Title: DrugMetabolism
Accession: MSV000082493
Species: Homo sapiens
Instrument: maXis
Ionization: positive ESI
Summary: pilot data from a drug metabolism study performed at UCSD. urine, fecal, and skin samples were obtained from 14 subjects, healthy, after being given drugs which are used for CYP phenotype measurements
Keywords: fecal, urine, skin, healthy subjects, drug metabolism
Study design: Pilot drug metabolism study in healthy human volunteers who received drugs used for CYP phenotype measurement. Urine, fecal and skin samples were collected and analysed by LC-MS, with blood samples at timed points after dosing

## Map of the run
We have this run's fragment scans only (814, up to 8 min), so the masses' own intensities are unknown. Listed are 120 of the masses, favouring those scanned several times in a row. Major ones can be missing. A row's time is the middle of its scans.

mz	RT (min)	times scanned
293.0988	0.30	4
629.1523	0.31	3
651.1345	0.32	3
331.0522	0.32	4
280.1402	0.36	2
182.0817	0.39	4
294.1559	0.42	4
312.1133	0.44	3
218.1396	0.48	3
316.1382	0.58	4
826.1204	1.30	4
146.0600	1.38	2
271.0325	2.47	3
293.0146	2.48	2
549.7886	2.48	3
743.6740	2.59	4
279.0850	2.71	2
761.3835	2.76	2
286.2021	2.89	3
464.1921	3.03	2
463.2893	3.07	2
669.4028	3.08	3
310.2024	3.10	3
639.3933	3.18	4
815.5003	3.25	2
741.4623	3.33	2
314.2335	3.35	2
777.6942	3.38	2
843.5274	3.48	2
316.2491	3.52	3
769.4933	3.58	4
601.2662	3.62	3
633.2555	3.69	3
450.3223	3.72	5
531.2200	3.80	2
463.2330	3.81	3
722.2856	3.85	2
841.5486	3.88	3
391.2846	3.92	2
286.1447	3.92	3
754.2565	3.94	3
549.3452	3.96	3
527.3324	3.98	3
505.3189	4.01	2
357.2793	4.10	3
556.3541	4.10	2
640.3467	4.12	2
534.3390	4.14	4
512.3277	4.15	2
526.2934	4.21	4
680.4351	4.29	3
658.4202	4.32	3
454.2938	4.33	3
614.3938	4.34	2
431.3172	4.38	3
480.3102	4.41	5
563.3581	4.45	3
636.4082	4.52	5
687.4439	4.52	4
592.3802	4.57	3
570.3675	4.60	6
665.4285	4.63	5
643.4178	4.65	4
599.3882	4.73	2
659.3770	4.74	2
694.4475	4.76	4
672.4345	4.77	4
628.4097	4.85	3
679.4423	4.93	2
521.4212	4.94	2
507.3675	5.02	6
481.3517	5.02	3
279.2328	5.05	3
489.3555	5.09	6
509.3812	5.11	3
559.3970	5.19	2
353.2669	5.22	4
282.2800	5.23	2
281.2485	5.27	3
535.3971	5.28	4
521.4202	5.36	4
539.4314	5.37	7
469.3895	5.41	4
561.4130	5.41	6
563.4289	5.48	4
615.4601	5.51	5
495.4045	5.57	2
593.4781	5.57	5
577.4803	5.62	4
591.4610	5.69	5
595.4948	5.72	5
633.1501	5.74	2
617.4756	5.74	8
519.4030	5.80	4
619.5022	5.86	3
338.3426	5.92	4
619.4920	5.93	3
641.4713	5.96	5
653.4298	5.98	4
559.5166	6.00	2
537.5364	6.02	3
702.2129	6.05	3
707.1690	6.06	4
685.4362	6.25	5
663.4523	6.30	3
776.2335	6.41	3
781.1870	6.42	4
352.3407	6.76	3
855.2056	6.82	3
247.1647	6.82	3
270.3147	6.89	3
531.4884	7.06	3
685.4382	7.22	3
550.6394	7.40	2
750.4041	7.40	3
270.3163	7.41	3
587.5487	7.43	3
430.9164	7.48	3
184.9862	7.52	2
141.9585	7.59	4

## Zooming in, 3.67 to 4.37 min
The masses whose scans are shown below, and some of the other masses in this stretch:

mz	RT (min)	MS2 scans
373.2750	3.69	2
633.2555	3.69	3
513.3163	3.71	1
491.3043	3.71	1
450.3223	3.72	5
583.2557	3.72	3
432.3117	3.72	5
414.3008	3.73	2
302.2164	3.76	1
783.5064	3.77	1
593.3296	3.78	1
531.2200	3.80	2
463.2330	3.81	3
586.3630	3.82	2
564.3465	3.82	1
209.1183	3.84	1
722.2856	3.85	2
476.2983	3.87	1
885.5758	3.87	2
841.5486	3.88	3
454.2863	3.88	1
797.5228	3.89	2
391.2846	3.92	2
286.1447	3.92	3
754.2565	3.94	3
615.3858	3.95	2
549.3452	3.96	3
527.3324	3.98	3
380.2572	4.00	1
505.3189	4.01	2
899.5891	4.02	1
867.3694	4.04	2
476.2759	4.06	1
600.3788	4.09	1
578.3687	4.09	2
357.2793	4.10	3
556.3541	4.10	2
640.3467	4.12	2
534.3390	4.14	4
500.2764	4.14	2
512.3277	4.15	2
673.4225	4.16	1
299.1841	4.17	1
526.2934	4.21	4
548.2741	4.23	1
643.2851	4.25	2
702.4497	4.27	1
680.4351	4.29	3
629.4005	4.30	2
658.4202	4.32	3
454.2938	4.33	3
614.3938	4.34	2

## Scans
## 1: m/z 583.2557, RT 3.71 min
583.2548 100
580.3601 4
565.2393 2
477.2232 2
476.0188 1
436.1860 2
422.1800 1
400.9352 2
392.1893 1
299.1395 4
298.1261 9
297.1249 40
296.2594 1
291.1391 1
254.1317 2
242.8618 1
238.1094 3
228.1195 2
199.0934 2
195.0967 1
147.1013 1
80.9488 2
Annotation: Tentative composition C33H35N4O6+.
Peaks:
  583.2548 C33H35N4O6+ (precursor)
  565.2393 C33H33N4O5+ (loss of H2O)
  254.1317 C8H20N3O6+
  199.0934 C5H15N2O6+
Candidates for C33H34N4O6 [M+H]+, with the chance of each:
  15% C=CC1=C(C)C(=O)NC1=Cc1[nH]c(Cc2[nH]c3c(c2CCC(=O)O)C(C)C2=C(C=C)C(=O)NC2=C3)c(CCC(=O)O)c1C
  3% COc1cn2c(c(Cc3c4n(cc(OC)c3=O)-c3c(ccnc3CC(C)C)C4O)c1=O)C(=O)c1ccnc(CC(C)C)c1-2 (in silico)
  82% none of these

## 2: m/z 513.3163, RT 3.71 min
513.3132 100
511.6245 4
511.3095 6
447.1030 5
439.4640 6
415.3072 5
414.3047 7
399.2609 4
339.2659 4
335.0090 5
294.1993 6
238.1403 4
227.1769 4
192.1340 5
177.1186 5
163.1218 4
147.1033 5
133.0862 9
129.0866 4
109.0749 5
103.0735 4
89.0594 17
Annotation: Low-mass fragments fit 89.0594 C4H9O2+. Commonly read as 89.0594 (polyethylene glycol unit), though other structures fit. No formula scored well. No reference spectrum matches.

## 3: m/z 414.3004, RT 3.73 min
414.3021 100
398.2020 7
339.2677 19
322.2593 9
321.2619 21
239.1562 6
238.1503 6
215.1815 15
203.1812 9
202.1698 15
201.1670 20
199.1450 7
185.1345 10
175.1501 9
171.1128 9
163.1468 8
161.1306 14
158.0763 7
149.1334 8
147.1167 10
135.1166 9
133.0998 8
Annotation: Ion formula C26H40NO3+; adduct and structure open. May be an in-source fragment.

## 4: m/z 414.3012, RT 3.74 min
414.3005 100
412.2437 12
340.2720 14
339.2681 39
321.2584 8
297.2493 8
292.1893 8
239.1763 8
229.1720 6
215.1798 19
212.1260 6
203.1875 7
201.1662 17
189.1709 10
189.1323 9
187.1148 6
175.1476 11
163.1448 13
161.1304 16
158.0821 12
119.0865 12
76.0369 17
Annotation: Tentative composition C26H40NO3+. Likely class: Steroids and steroid derivatives. May be an in-source fragment.
Peaks:
  414.3005 C26H40NO3+ (precursor)
  339.2681 C24H35O+ (loss of C2H5NO2)
  321.2584 C24H33+ (loss of C2H7NO3)
  292.1893 C17H26NO3+ (loss of C9H14)
  239.1763 C18H23+ (loss of C8H17NO3)
  215.1798 C16H23+ (loss of C10H17NO3)
  212.1260 C11H18NO3+
  175.1476 C13H19+
  161.1304 C12H17+
  158.0821 C7H12NO3+
  119.0865 C9H11+

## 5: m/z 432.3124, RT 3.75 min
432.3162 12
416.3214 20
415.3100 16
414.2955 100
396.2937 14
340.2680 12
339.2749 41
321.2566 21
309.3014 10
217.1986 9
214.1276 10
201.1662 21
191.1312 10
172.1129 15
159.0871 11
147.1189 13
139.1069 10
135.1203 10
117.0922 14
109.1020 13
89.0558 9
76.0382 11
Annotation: Tentative composition C26H42NO4+.
Peaks:
  414.2955 C26H40NO3+ (loss of H2O)
  321.2566 C24H33+
  172.1129 C12H14N+
  109.1020 C8H13+
  76.0382 C2H6NO2+

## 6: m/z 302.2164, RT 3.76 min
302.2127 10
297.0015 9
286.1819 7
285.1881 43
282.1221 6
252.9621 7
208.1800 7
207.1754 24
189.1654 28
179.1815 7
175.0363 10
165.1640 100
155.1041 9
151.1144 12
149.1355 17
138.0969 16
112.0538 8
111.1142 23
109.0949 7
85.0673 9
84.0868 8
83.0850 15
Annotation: Ion formula C16H32NO2S+; adduct and structure open. A better scan would help confirm this.
Peaks:
  302.2127 C16H32NO2S+ (precursor)
  286.1819 C15H28NO2S+ (loss of CH4)
  285.1881 C16H29O2S+ (loss of NH3)
  207.1754 C14H23O+
  189.1654 C11H25S+ (loss of C5H7NO2)
  165.1640 C12H21+ (loss of C4H11NO2S)
  83.0850 C6H11+

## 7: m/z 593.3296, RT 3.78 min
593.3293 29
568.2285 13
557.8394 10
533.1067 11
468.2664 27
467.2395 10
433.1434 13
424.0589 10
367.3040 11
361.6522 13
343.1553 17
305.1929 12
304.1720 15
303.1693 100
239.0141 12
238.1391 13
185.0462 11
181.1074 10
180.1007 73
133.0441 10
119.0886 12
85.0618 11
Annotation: C33H45N4O6+; most likely C33H44N4O6 as [M+H]+. No structure assigned. Likely class: Tetrapyrroles and derivatives.
Peaks:
  593.3293 C33H45N4O6+ (precursor)
  468.2664 C30H34N3O2+
  467.2395 C28H35O6+ (loss of C5H10N4)
  303.1693 C17H23N2O3+
  238.1391 C8H20N3O5+
  180.1007 C10H14NO2+
Candidates for C33H44N4O6 [M+H]+, with the chance of each:
  46% Urobilinogen, CCC1=C(C)C(Cc2[nH]c(Cc3[nH]c(CC4NC(=O)C(C)=C4CC)c(C)c3CCC(=O)O)c(CCC(=O)O)c2C)NC1=O
  54% none of these

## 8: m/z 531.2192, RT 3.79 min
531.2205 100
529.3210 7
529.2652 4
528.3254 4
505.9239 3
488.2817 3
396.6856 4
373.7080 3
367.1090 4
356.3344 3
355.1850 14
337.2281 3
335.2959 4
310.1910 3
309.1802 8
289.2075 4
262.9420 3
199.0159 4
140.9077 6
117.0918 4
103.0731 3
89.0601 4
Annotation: Tentative composition C26H36NaO10+.

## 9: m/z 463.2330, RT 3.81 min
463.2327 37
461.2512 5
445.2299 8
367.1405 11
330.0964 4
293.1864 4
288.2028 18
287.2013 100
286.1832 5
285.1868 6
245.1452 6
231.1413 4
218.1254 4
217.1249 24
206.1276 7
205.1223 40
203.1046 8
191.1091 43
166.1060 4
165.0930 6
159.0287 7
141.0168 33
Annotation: Ion formula C25H35O8+; adduct and structure open. A better scan would help confirm this.
Peaks:
  463.2327 C25H35O8+ (precursor)
  367.1405 C18H23O8+ (loss of C7H12)
  293.1864 C21H25O+ (loss of C4H10O7)
  287.2013 C19H27O2+ (loss of C6H8O6)
  205.1223 C13H17O2+
  203.1046 C13H15O2+
  159.0287 C6H7O5+
  141.0168 C6H5O4+

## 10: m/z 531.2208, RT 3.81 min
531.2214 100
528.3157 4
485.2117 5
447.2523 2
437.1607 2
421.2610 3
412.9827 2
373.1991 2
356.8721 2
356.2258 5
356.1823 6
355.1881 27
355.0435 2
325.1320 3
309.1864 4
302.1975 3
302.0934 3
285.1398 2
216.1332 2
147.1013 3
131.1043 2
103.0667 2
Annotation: Tentative composition C26H36NaO10+. A better scan would help confirm this.
Peaks:
  531.2214 C26H36NaO10+ (precursor)
  485.2117 C25H34NaO8+ (loss of CH2O2)
  147.1013 C7H15O3+
  131.1043 C7H15O2+

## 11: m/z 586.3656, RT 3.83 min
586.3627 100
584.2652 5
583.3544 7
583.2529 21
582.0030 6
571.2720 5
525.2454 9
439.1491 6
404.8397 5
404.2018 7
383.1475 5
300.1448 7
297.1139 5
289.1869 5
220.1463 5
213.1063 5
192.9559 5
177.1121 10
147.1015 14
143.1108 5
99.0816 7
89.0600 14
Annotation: Low-mass fragments fit 99.0816 C6H11O+, 89.0600 C4H9O2+. Commonly read as 89.0600 (polyethylene glycol unit), though other structures fit. No formula scored well. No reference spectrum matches.

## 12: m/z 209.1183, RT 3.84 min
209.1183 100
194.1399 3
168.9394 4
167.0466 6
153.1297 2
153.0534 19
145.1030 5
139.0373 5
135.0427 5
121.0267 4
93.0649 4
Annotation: Ion formula C12H17O3+; adduct and structure open. A better scan would help confirm this.
Peaks:
  209.1183 C12H17O3+ (precursor)
  153.0534 C8H9O3+ (loss of C4H8)
  139.0373 C7H7O3+ (loss of C5H10)
  135.0427 C8H7O2+ (loss of C4H10O)
  121.0267 C7H5O2+ (loss of C5H12O)

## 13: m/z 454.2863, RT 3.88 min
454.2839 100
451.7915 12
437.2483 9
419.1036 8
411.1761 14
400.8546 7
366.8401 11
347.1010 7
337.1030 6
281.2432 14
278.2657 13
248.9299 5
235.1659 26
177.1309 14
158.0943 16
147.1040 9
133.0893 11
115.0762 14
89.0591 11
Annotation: Low-mass fragments fit 115.0762 C6H11O2+, 89.0591 C4H9O2+. Commonly read as 89.0591 (polyethylene glycol unit), though other structures fit. No formula scored well. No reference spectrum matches.

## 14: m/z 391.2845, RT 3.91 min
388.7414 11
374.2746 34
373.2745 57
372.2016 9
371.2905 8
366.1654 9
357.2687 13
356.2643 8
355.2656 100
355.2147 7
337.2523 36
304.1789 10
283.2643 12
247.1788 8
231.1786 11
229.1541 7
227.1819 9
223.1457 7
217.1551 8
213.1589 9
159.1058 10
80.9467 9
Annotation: Ion formula C24H39O4+; adduct and structure open.

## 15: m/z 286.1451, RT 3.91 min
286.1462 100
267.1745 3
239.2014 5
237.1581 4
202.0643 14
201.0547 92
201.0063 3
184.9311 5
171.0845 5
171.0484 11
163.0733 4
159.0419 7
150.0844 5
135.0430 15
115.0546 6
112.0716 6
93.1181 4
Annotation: Tentative formulas, best first: C17H20NO3+, score 0.63. Top candidate: [M+H]+ of C17H19NO3. If C17H20NO3+: peaks explained: 202.0643 C15H8N+, 201.0547 C12H9O3+, 163.0733 C10H11O2+, 159.0419 C10H7O2+, 135.0430 C8H7O2+, 115.0546 C9H7+. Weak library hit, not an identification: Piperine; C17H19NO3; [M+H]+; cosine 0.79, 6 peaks.

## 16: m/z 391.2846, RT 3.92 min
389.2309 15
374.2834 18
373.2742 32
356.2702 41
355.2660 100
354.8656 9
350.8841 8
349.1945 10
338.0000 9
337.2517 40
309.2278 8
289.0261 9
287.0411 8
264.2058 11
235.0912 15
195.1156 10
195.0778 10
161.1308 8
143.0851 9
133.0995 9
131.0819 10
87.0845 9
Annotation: Ion formula C24H39O4+; adduct and structure open. Likely class: Steroids and steroid derivatives.
Peaks:
  373.2742 C24H37O3+ (loss of H2O)
  337.2517 C24H33O+ (loss of 3 H2O)
  195.1156 C15H15+
  195.0778 C14H11O+
  161.1308 C12H17+
  143.0851 C11H11+
  133.0995 C10H13+

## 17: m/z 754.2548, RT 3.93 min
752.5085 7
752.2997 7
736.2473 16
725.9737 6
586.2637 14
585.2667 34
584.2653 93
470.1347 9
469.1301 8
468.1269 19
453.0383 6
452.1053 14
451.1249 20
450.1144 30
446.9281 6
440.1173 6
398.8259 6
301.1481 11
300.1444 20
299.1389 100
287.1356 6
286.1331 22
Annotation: Tentative formulas, best first: C34H44NO18+, score 0.62. If C34H44NO18+: fragments: 736.2473 C34H42NO17+, 586.2637 C31H40NO10+, 470.1347 C13H28NO17+, 468.1269 C24H22NO9+, 452.1053 C16H22NO14+, 440.1173 C19H22NO11+, 301.1481 C11H25O9+, 299.1389 C22H19O+. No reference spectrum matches.

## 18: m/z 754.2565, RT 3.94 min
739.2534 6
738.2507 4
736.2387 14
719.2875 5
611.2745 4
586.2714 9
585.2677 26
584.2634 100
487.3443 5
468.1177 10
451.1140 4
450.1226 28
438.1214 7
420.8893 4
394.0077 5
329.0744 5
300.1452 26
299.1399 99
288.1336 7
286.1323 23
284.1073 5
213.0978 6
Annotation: Losses from the precursor: H2O to 736.2387. Tentative formulas, best first: C34H44NO18+, score 0.33. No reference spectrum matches.

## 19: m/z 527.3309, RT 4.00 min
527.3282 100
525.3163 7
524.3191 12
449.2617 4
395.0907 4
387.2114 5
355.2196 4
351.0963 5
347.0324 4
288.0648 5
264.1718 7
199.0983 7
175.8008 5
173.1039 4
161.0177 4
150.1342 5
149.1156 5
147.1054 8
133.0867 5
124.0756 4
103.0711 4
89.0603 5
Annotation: The ion at 264.1718 would be the monomer if this is a proton-bound dimer. Low-mass fragments fit 149.1156 C7H17O3+, 89.0603 C4H9O2+. Commonly read as 89.0603 (polyethylene glycol unit), though other structures fit. No formula scored well. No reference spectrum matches.

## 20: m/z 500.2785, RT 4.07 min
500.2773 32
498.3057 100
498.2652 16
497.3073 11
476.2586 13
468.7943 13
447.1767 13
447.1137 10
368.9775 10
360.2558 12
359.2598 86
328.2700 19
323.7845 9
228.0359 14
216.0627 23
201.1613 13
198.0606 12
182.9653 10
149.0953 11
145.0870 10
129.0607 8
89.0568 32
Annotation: Tentative composition C23H44NNaO7P+. A better scan would help confirm this.

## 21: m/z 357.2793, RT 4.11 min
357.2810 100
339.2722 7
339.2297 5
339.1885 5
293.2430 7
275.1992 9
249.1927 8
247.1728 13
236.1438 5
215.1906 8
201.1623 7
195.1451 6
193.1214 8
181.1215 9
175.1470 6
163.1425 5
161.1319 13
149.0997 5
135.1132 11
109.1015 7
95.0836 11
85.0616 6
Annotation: Ion formula C24H37O2+; adduct and structure open.

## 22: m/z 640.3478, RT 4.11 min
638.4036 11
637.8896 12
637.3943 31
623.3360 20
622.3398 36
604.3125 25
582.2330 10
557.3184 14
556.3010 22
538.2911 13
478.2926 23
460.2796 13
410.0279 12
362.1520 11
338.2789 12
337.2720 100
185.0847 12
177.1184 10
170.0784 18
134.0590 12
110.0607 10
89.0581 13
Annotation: C29H55NO12P+; most likely C29H54NO12P as [M+H]+. No structure assigned. Likely class: Glycerophospholipids. A better scan would help confirm this.
Peaks:
  556.3010 C28H47NO8P+
  478.2926 C23H45NO7P+ (loss of C6H10O5)
  460.2796 C23H43NO6P+ (loss of C6H12O6)
  362.1520 C12H29NO9P+
  338.2789 C17H41NO3P+
  337.2720 C21H37O3+
  134.0590 C8H8NO+
  110.0607 C6H8NO+
  89.0581 C4H9O2+
Candidates for C29H54NO12P [M+H]+, with the chance of each:
  36% CCCCCC=CCC=CCCCCCCCC(=O)OCC(O)COP(=O)(O)OCCNCC1(O)OCC(O)C(O)C1O
  22% CCCCCC=CCC=CCCCCCCCC(=O)OC(CO)COP(=O)(O)OCCNCC1(O)OCC(O)C(O)C1O
  5% Hexosyl LPE 18:2, CCCCCC=CCC=CCCCCCCCC(=O)OC(CO)COP(=O)(O)OCCNC1OC(CO)C(O)C(O)C1O
  37% none of these

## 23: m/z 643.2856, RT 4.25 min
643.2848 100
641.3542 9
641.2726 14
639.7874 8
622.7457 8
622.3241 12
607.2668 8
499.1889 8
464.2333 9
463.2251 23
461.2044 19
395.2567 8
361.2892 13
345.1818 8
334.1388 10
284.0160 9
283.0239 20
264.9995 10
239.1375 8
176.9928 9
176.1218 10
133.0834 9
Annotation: Losses from the precursor: 2 H2O to 607.2668, C6H12O6 to 463.2251. No formula scored well. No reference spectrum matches.

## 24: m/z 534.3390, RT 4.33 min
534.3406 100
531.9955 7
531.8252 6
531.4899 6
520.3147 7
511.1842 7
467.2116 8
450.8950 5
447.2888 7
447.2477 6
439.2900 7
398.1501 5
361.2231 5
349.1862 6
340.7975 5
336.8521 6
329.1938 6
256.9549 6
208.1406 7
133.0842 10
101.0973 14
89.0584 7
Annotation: Low-mass fragments fit 101.0973 C6H13O+, 89.0584 C4H9O2+. Commonly read as 89.0584 (polyethylene glycol unit), though other structures fit. No formula scored well. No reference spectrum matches.

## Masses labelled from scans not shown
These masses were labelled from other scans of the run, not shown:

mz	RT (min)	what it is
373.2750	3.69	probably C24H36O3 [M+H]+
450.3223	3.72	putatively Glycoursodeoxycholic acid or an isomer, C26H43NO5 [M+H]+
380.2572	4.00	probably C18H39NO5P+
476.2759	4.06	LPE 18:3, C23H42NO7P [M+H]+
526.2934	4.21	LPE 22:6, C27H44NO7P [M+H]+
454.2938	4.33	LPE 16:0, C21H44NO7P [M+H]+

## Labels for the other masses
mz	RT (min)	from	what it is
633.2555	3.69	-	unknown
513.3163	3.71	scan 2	unknown
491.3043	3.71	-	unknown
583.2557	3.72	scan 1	tentatively C33H35N4O6+
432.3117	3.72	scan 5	tentatively C26H42NO4+
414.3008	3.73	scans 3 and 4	probably C26H40NO3+
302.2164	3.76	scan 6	probably C16H32NO2S+
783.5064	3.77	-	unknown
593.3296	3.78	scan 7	probably C33H44N4O6 [M+H]+
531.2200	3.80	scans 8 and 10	tentatively C26H36NaO10+
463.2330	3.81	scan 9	probably C25H35O8+
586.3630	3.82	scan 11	unknown
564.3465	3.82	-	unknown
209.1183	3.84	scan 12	probably C12H17O3+
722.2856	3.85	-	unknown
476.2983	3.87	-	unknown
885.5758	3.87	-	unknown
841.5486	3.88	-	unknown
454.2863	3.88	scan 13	unknown
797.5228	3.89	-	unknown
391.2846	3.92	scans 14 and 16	probably C24H39O4+
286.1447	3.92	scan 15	unknown
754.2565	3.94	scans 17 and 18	unknown
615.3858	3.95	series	likely an ethoxylated polymer, in a series 44.026 Da apart in neutral mass
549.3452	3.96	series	likely an ethoxylated polymer, in a series 44.026 Da apart in neutral mass
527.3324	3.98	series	likely an ethoxylated polymer, in a series 44.026 Da apart in neutral mass
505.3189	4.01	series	likely an ethoxylated polymer, in a series 44.026 Da apart in neutral mass
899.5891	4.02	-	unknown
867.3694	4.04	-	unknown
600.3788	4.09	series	likely an ethoxylated polymer, in a series 44.026 Da apart in neutral mass
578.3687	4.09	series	likely an ethoxylated polymer, in a series 44.026 Da apart in neutral mass
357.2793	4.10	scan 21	probably C24H37O2+
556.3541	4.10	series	likely an ethoxylated polymer, in a series 44.026 Da apart in neutral mass
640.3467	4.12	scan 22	probably C29H54NO12P [M+H]+
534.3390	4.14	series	likely an ethoxylated polymer, in a series 44.026 Da apart in neutral mass
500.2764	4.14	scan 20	tentatively C23H44NNaO7P+
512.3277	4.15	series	likely an ethoxylated polymer, in a series 44.026 Da apart in neutral mass
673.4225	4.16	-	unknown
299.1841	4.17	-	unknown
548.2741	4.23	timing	probably [M+Na]+ of the molecule that gives 526.2934 (LPE 22:6)
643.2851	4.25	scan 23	unknown
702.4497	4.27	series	likely an ethoxylated polymer, in a series 44.026 Da apart in neutral mass
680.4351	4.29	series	likely an ethoxylated polymer, in a series 44.026 Da apart in neutral mass
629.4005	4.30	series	likely an ethoxylated polymer, in a series 44.026 Da apart in neutral mass
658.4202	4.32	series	likely an ethoxylated polymer, in a series 44.026 Da apart in neutral mass
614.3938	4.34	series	likely an ethoxylated polymer, in a series 44.026 Da apart in neutral mass

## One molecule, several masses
- At 4.21 min, 2 masses probably come from one molecule, LPE 22:6 (C27H44NO7P): 526.2934 [M+H]+ and 548.2741 [M+Na]+.